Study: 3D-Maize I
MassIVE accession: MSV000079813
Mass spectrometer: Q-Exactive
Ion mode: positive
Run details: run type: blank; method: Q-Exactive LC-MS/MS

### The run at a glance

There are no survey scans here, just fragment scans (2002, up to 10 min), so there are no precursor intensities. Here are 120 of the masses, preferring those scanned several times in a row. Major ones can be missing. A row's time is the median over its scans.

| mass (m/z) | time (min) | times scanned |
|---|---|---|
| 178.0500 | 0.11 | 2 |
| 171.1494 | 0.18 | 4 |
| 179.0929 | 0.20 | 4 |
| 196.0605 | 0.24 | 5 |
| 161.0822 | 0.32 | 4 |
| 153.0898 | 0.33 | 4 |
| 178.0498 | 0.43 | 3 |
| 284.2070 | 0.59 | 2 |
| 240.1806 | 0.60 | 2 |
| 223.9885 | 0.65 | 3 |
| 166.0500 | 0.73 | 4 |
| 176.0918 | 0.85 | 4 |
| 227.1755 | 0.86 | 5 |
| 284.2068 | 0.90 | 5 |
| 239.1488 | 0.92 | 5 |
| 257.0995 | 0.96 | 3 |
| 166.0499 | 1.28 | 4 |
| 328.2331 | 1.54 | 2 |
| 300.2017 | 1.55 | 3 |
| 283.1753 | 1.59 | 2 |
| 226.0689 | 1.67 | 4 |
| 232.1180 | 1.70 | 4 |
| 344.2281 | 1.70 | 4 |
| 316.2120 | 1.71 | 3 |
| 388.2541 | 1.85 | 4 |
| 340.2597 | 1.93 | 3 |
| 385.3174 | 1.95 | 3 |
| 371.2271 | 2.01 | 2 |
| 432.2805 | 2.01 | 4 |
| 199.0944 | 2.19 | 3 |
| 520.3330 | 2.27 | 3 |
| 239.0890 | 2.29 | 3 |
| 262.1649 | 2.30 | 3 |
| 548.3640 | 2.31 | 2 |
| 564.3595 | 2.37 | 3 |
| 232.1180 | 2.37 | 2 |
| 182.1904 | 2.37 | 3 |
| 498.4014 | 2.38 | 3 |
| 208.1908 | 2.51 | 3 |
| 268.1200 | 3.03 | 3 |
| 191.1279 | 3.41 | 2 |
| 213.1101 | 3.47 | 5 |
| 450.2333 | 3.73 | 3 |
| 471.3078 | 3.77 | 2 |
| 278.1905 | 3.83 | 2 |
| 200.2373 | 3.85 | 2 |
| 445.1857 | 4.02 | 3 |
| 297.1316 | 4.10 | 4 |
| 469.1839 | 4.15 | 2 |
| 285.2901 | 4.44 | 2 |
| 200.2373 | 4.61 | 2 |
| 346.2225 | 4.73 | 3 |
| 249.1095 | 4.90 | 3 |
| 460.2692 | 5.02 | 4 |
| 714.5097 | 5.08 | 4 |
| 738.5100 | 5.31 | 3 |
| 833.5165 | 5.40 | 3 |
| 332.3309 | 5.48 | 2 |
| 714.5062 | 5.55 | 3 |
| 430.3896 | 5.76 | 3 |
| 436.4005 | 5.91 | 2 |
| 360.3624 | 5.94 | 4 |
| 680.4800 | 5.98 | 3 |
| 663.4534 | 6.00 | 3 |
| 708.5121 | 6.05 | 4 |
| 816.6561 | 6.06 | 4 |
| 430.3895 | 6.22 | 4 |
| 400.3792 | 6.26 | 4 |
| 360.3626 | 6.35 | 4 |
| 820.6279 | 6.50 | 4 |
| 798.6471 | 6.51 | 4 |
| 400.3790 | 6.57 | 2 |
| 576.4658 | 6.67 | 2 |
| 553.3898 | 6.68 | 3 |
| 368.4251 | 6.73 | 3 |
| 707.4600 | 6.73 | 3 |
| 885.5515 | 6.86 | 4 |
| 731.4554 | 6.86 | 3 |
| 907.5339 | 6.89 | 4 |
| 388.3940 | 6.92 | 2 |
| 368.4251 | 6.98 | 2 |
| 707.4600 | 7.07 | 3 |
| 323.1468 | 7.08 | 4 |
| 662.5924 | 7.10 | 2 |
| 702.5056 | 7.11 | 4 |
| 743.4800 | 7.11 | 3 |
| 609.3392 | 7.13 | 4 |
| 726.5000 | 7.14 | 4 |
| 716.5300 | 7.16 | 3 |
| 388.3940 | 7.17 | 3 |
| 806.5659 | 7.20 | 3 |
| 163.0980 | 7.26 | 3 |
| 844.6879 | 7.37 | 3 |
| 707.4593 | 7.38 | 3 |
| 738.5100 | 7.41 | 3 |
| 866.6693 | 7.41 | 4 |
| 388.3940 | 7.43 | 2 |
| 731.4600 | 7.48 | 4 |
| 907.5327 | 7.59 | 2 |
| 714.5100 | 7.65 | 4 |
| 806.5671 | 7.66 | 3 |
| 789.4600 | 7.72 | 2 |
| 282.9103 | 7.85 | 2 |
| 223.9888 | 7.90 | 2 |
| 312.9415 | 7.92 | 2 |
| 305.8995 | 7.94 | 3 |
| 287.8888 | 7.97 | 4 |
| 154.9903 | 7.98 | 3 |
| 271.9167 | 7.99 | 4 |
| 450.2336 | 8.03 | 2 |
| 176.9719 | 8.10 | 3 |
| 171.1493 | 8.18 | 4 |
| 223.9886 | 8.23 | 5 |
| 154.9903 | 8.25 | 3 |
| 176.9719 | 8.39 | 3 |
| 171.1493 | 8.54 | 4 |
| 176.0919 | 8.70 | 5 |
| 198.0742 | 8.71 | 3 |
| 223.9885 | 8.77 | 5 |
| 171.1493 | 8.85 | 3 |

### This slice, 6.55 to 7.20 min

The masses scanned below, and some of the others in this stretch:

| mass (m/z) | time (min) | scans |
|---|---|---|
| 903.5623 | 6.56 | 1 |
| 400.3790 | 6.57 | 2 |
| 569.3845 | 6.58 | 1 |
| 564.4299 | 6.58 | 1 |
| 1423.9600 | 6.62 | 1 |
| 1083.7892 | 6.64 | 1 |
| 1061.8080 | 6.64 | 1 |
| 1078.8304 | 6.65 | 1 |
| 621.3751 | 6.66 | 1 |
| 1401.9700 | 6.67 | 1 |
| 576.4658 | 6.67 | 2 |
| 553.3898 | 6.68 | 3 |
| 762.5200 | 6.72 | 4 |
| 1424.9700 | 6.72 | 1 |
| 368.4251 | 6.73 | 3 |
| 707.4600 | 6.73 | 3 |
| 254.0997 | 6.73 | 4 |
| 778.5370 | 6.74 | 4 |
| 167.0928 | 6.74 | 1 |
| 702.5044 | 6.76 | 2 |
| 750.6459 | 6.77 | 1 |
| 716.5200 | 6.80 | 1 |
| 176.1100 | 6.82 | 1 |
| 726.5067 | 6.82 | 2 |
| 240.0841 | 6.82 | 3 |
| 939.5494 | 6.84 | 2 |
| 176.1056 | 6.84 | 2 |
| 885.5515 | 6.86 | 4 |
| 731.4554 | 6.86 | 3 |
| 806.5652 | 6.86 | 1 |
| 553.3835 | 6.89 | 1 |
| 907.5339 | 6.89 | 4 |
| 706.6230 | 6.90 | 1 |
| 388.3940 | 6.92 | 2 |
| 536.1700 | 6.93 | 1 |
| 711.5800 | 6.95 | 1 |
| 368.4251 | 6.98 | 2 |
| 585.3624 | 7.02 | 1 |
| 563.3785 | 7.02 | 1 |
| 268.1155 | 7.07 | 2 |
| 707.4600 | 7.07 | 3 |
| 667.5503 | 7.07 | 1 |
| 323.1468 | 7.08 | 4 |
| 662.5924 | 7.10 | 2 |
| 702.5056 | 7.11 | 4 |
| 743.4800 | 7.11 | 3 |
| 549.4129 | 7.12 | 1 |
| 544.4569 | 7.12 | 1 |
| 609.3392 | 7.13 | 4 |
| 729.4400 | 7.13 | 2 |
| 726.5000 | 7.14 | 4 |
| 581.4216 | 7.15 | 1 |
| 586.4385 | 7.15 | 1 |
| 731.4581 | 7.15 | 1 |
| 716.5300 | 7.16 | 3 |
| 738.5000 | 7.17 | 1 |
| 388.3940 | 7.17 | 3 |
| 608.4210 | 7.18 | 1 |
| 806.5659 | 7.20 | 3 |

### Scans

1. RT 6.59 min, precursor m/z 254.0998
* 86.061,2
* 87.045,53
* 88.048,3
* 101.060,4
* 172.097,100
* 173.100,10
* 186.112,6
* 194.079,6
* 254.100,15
Ion formula C10H17NNaO5+; adduct and structure open. This ion alone may not settle the call. Estimated probability 0.96.

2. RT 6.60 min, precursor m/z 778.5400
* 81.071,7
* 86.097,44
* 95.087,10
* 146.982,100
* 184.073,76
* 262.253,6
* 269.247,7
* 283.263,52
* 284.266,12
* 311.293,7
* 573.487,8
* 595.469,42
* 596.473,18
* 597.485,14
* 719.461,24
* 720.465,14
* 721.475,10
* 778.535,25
C42H78NNaO8P+; most likely C42H78NO8P as [M+Na]+. No structure assigned. Estimated probability 0.93.

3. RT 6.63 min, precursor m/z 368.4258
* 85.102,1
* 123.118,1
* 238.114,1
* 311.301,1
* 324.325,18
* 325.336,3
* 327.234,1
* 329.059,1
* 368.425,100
Tentative composition C25H54N+. A better scan would help confirm this.

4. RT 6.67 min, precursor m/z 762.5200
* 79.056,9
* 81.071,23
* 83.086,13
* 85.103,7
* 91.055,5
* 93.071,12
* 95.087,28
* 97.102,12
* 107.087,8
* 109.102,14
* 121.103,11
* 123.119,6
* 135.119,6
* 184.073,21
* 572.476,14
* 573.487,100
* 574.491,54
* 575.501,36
Small ions: 109.102 C8H13+, 97.102 C7H13+, 83.086 C6H11+.

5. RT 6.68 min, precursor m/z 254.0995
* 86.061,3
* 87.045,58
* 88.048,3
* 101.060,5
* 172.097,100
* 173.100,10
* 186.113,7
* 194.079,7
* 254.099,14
Assigned ions: 194.079 C8H13NNaO3+, 186.113 C9H16NO3+, 172.097 C8H14NO3+, 101.060 C5H9O2+, 87.045 C4H7O2+. [M+Na]+ of C10H17NO5; best candidate, uncertain: 2-[acetyl(2-acetyloxyethyl)amino]ethyl acetate, CC(=O)OCCN(CCOC(C)=O)C(C)=O. Estimated probability 0.65. Class: Carboxylic acids and derivatives.
Chance of each structure for C10H17NO5 [M+Na]+: 2-[acetyl(2-acetyloxyethyl)amino]ethyl acetate, CC(=O)OCCN(CCOC(C)=O)C(C)=O, p=0.65 | something else, p=0.35

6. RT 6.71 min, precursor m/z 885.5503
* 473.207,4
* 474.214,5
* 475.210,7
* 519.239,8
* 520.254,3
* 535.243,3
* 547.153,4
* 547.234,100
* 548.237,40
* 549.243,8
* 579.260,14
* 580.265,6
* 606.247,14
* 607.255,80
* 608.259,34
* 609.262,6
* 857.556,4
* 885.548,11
Tentative composition C55H73N4O6+. A better scan would help confirm this.

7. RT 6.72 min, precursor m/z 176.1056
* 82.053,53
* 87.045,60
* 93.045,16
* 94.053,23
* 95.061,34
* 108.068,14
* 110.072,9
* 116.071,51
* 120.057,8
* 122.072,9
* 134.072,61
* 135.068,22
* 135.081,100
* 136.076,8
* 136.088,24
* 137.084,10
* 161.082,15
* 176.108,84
Fragment formulas: 136.076 C8H10NO+, 135.081 C9H11O+. Tentative composition C11H14NO+.

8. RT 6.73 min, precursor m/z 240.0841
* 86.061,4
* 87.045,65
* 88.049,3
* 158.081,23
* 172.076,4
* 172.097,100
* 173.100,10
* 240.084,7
C9H15NNaO5+; most likely C9H15NO5 as [M+Na]+. No structure assigned. This ion alone may not settle the call. Estimated probability 0.92.

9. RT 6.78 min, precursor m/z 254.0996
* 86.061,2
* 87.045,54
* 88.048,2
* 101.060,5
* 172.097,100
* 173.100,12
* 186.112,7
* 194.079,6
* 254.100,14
C10H17NNaO5+; most likely C10H17NO5 as [M+Na]+. No structure assigned. This ion alone may not settle the call. Estimated probability 0.91.

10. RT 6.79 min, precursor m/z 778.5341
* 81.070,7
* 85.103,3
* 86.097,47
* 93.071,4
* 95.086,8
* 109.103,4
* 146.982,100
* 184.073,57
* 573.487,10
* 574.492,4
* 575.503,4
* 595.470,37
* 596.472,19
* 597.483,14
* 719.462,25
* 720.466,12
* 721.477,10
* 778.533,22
Peaks explained: 573.487 C35H66NaO4+, 146.982 C2H5NaO4P+, 86.097 C5H12N+. C42H78NNaO8P+; most likely C42H78NO8P as [M+Na]+. No structure assigned. Estimated probability 0.95. Class: Glycerophospholipids.

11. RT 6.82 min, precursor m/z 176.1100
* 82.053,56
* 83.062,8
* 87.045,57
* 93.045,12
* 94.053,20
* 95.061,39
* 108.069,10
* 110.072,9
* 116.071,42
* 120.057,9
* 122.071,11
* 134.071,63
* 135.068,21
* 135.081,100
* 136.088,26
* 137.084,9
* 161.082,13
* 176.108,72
Tentative composition C11H14NO+.

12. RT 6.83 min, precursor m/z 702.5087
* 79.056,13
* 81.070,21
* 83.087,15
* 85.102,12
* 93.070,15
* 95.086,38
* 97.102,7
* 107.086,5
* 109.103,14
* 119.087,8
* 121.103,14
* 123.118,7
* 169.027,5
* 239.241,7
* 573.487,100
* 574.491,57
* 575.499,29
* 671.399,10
Tentative composition C38H73NO8P+. Estimated probability 0.68.

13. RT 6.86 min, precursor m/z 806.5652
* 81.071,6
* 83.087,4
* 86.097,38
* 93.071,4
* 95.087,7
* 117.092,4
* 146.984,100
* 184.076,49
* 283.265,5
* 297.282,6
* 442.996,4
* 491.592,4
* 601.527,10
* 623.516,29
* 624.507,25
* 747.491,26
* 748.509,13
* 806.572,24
Peaks explained: 623.516 C36H73NaO4P+, 184.076 C12H10NO+, 95.087 C7H11+, 86.097 C5H12N+. Tentative composition C44H82NNaO8P+. Estimated probability 0.75. Class: Glycerophospholipids.

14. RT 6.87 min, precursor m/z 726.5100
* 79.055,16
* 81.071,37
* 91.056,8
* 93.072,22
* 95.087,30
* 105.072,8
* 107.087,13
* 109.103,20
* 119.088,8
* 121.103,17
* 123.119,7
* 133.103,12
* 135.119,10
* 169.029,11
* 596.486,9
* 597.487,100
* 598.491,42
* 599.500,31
Tentative composition C40H73NO8P+. A better scan would help confirm this.

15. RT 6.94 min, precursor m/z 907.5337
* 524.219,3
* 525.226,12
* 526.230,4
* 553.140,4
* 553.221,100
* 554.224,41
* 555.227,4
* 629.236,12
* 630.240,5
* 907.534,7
Tentative composition C55H72N4NaO6+. Estimated probability 0.51.
Chance of each structure for C55H72N4O6 [M+Na]+: Pheophytin-b, C=Cc1c(C)c2cc3nc(c4c5[nH]c(cc6nc(cc1[nH]2)C(C=O)=C6CC)c(C)c5C(=O)C4C(=O)OC)C(CCC(=O)OCC=C(C)CCCC(C)CCCC(C)CCCC(C)C)C3C, p=0.13 | something else, p=0.87

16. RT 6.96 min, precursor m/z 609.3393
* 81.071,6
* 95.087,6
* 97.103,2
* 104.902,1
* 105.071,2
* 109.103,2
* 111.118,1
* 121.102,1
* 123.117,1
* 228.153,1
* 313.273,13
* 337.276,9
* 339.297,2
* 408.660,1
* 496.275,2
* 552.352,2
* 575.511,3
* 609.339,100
Tentative composition C34H50NaO8+. A better scan would help confirm this.

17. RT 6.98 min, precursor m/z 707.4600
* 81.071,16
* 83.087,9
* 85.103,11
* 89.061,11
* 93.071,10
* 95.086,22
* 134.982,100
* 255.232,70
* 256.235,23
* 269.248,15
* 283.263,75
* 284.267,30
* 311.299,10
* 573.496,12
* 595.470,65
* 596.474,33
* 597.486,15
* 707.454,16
Tentative composition C38H69NaO8P+. A better scan would help confirm this. Estimated probability 0.62.
Chance of each structure for C38H69O8P [M+Na]+: CCC=CCC=CCC=CCCCCCCCC(=O)OC(COC(=O)CCCCCCCCCCCCCCC)COP(=O)(O)OC, p=0.12 | CCC=CCC=CCC=CCCCCCCCCCC(=O)OC(COC(=O)CCCCCCCCCCCCC)COP(=O)(O)OC, p=0.07 | CCCCC=CCC=CCCCCCCCC(=O)OC(COC(=O)CCCCCCCC=CCCCCCCC)COP(=O)(O)OC, p=0.03 | something else, p=0.78

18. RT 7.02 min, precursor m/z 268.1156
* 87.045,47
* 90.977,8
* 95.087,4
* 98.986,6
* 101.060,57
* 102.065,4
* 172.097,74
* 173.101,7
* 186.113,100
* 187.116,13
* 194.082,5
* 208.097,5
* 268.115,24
C11H19NNaO5+; most likely C11H19NO5 as [M+Na]+. No structure assigned. This ion alone may not settle the call. Estimated probability 0.83.

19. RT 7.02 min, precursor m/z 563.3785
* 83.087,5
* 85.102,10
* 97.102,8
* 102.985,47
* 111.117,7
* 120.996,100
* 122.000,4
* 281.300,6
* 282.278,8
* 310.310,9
Small ions: 111.117 C8H15+, 97.102 C7H13+, 85.102 C6H13+.

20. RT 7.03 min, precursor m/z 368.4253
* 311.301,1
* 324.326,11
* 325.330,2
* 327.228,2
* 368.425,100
Tentative composition C25H54N+. A better scan would help confirm this.

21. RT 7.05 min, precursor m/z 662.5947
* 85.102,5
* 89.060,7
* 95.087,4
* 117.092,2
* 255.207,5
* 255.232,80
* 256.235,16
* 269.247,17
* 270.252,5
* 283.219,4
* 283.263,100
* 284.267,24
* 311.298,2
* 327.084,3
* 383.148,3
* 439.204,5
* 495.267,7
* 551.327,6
Small ions: 89.060 C4H9O2+, 85.102 C6H13+.

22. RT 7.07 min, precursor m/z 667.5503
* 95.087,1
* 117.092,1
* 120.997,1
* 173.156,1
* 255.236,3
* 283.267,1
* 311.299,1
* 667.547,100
Small ions: 117.092 C6H13O2+, 95.087 C7H11+.

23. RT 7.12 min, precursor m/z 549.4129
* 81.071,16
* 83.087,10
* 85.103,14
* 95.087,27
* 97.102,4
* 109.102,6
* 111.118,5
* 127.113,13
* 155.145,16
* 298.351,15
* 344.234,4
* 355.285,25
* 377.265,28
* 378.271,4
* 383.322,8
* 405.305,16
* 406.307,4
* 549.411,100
Small ions: 111.118 C8H15+, 109.102 C8H13+, 97.102 C7H13+, 83.087 C6H11+.

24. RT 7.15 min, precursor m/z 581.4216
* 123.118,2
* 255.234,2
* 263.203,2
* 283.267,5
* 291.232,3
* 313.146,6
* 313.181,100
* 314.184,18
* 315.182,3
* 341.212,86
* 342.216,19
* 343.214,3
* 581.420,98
Tentative composition C37H57O5+. A better scan would help confirm this. Estimated probability 0.75.

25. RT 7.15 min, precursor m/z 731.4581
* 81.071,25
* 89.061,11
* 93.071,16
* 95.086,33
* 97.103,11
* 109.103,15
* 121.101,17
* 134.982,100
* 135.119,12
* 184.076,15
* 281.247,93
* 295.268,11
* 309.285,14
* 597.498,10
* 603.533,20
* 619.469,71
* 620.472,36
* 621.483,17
C40H69NaO8P+; most likely C40H69O8P as [M+Na]+. No structure assigned. A better scan would help confirm this. Estimated probability 0.82.

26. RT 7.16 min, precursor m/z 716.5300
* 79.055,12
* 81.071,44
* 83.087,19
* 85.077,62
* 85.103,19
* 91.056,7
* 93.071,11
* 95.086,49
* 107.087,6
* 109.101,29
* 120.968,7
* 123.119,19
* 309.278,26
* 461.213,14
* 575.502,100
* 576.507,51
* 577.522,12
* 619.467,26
Small ions: 109.101 C8H13+, 95.086 C7H11+, 85.077 C4H9N2+, 81.071 C6H9+, 79.055 C6H7+.

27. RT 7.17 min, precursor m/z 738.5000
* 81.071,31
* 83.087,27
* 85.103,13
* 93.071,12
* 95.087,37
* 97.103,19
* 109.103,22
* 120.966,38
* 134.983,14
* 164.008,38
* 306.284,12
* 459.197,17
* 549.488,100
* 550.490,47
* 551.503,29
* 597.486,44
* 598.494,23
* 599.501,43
Assigned ions: 549.488 C35H65O4+, 97.103 C7H13+, 81.071 C6H9+. Tentative composition C37H72NO13+.

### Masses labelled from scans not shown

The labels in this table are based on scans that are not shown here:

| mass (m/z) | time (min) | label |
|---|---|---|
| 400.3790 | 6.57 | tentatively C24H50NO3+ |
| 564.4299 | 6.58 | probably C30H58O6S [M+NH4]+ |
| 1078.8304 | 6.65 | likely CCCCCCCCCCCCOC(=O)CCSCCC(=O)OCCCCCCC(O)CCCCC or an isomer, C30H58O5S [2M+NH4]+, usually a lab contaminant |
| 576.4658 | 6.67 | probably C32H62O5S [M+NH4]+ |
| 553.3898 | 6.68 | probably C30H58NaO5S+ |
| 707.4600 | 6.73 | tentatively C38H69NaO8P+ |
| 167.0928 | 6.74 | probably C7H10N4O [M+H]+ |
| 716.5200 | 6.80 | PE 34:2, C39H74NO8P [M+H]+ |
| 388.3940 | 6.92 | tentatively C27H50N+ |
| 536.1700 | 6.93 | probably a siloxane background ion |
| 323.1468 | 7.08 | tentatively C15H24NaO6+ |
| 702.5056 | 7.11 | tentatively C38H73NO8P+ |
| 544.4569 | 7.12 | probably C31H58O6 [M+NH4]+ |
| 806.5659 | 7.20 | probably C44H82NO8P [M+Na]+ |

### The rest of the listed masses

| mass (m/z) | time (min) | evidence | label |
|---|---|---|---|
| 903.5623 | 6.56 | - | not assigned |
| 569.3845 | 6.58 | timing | probably [M+Na]+ of the molecule that gives 564.4299 (C30H58O6S) |
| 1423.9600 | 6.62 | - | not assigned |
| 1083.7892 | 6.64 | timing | probably [2M+Na]+ of the molecule that gives 1078.8304 (likely CCCCCCCCCCCCOC(=O)CCSCCC(=O)OCCCCCCC(O)CCCCC or an isomer), usually a lab contaminant |
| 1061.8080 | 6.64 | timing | probably [2M+H]+ of the molecule that gives 1078.8304 (likely CCCCCCCCCCCCOC(=O)CCSCCC(=O)OCCCCCCC(O)CCCCC or an isomer), usually a lab contaminant |
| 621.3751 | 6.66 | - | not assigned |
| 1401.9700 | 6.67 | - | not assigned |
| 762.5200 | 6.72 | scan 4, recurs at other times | not assigned (perhaps background, or a peak's tail) |
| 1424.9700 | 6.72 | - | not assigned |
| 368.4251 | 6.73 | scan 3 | tentatively C25H54N+ |
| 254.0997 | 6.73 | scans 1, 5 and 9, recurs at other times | tentatively 2-[acetyl(2-acetyloxyethyl)amino]ethyl acetate, C10H17NO5 [M+Na]+, usually a lab contaminant (perhaps background, or a peak's tail) |
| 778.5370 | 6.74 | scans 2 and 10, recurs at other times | probably C42H78NO8P [M+Na]+ (perhaps background, or a peak's tail) |
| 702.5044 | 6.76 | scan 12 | tentatively C38H73NO8P+ |
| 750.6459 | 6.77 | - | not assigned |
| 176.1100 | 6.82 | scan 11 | tentatively C11H14NO+ |
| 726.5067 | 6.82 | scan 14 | tentatively C40H73NO8P+ |
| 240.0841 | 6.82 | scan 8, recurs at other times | probably C9H15NO5 [M+Na]+ (perhaps background, or a peak's tail) |
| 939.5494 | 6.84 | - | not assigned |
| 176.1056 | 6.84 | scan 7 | tentatively C11H14NO+ |
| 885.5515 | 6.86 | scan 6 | tentatively C55H73N4O6+ |
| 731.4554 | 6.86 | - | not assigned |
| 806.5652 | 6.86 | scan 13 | tentatively C44H82NNaO8P+ |
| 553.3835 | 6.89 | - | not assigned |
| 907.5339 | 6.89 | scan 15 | tentatively C55H72N4NaO6+ |
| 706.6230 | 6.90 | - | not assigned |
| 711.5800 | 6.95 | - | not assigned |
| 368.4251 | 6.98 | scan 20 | tentatively C25H54N+ |
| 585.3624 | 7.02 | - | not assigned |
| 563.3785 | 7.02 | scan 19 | not assigned |
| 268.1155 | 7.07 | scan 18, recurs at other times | probably C11H19NO5 [M+Na]+ (perhaps background, or a peak's tail) |
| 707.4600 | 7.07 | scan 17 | tentatively C38H69NaO8P+ |
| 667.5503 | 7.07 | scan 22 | not assigned |
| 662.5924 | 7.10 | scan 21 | not assigned |
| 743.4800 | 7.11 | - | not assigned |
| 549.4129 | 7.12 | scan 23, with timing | probably [M+Na]+ of the molecule that gives 544.4569 (C31H58O6) |
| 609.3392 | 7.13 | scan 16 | tentatively C34H50NaO8+ |
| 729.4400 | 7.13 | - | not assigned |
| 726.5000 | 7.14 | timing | probably [M+NH4]+ of the molecule that gives 731.4581 (C40H69O8P) |
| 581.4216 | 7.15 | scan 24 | tentatively C37H57O5+ |
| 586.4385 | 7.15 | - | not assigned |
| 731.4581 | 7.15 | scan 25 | probably C40H69O8P [M+Na]+ |
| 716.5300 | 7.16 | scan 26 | not assigned |
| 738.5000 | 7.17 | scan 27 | tentatively C37H72NO13+ |
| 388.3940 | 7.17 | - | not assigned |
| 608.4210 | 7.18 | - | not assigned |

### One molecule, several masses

- At 6.58 min, 2 masses probably come from one molecule, C30H58O6S: 564.4299 [M+NH4]+ and 569.3845 [M+Na]+.
- At 6.65 min, 3 masses probably come from one molecule, likely CCCCCCCCCCCCOC(=O)CCSCCC(=O)OCCCCCCC(O)CCCCC or an isomer (C30H58O5S), usually a lab contaminant: 1078.8304 [2M+NH4]+, 1061.8080 [2M+H]+ and 1083.7892 [2M+Na]+.
- At 7.12 min, 2 masses probably come from one molecule, C31H58O6: 544.4569 [M+NH4]+ and 549.4129 [M+Na]+.
- At 7.15 min, 2 masses probably come from one molecule, C40H69O8P: 731.4581 [M+Na]+ and 726.5000 [M+NH4]+.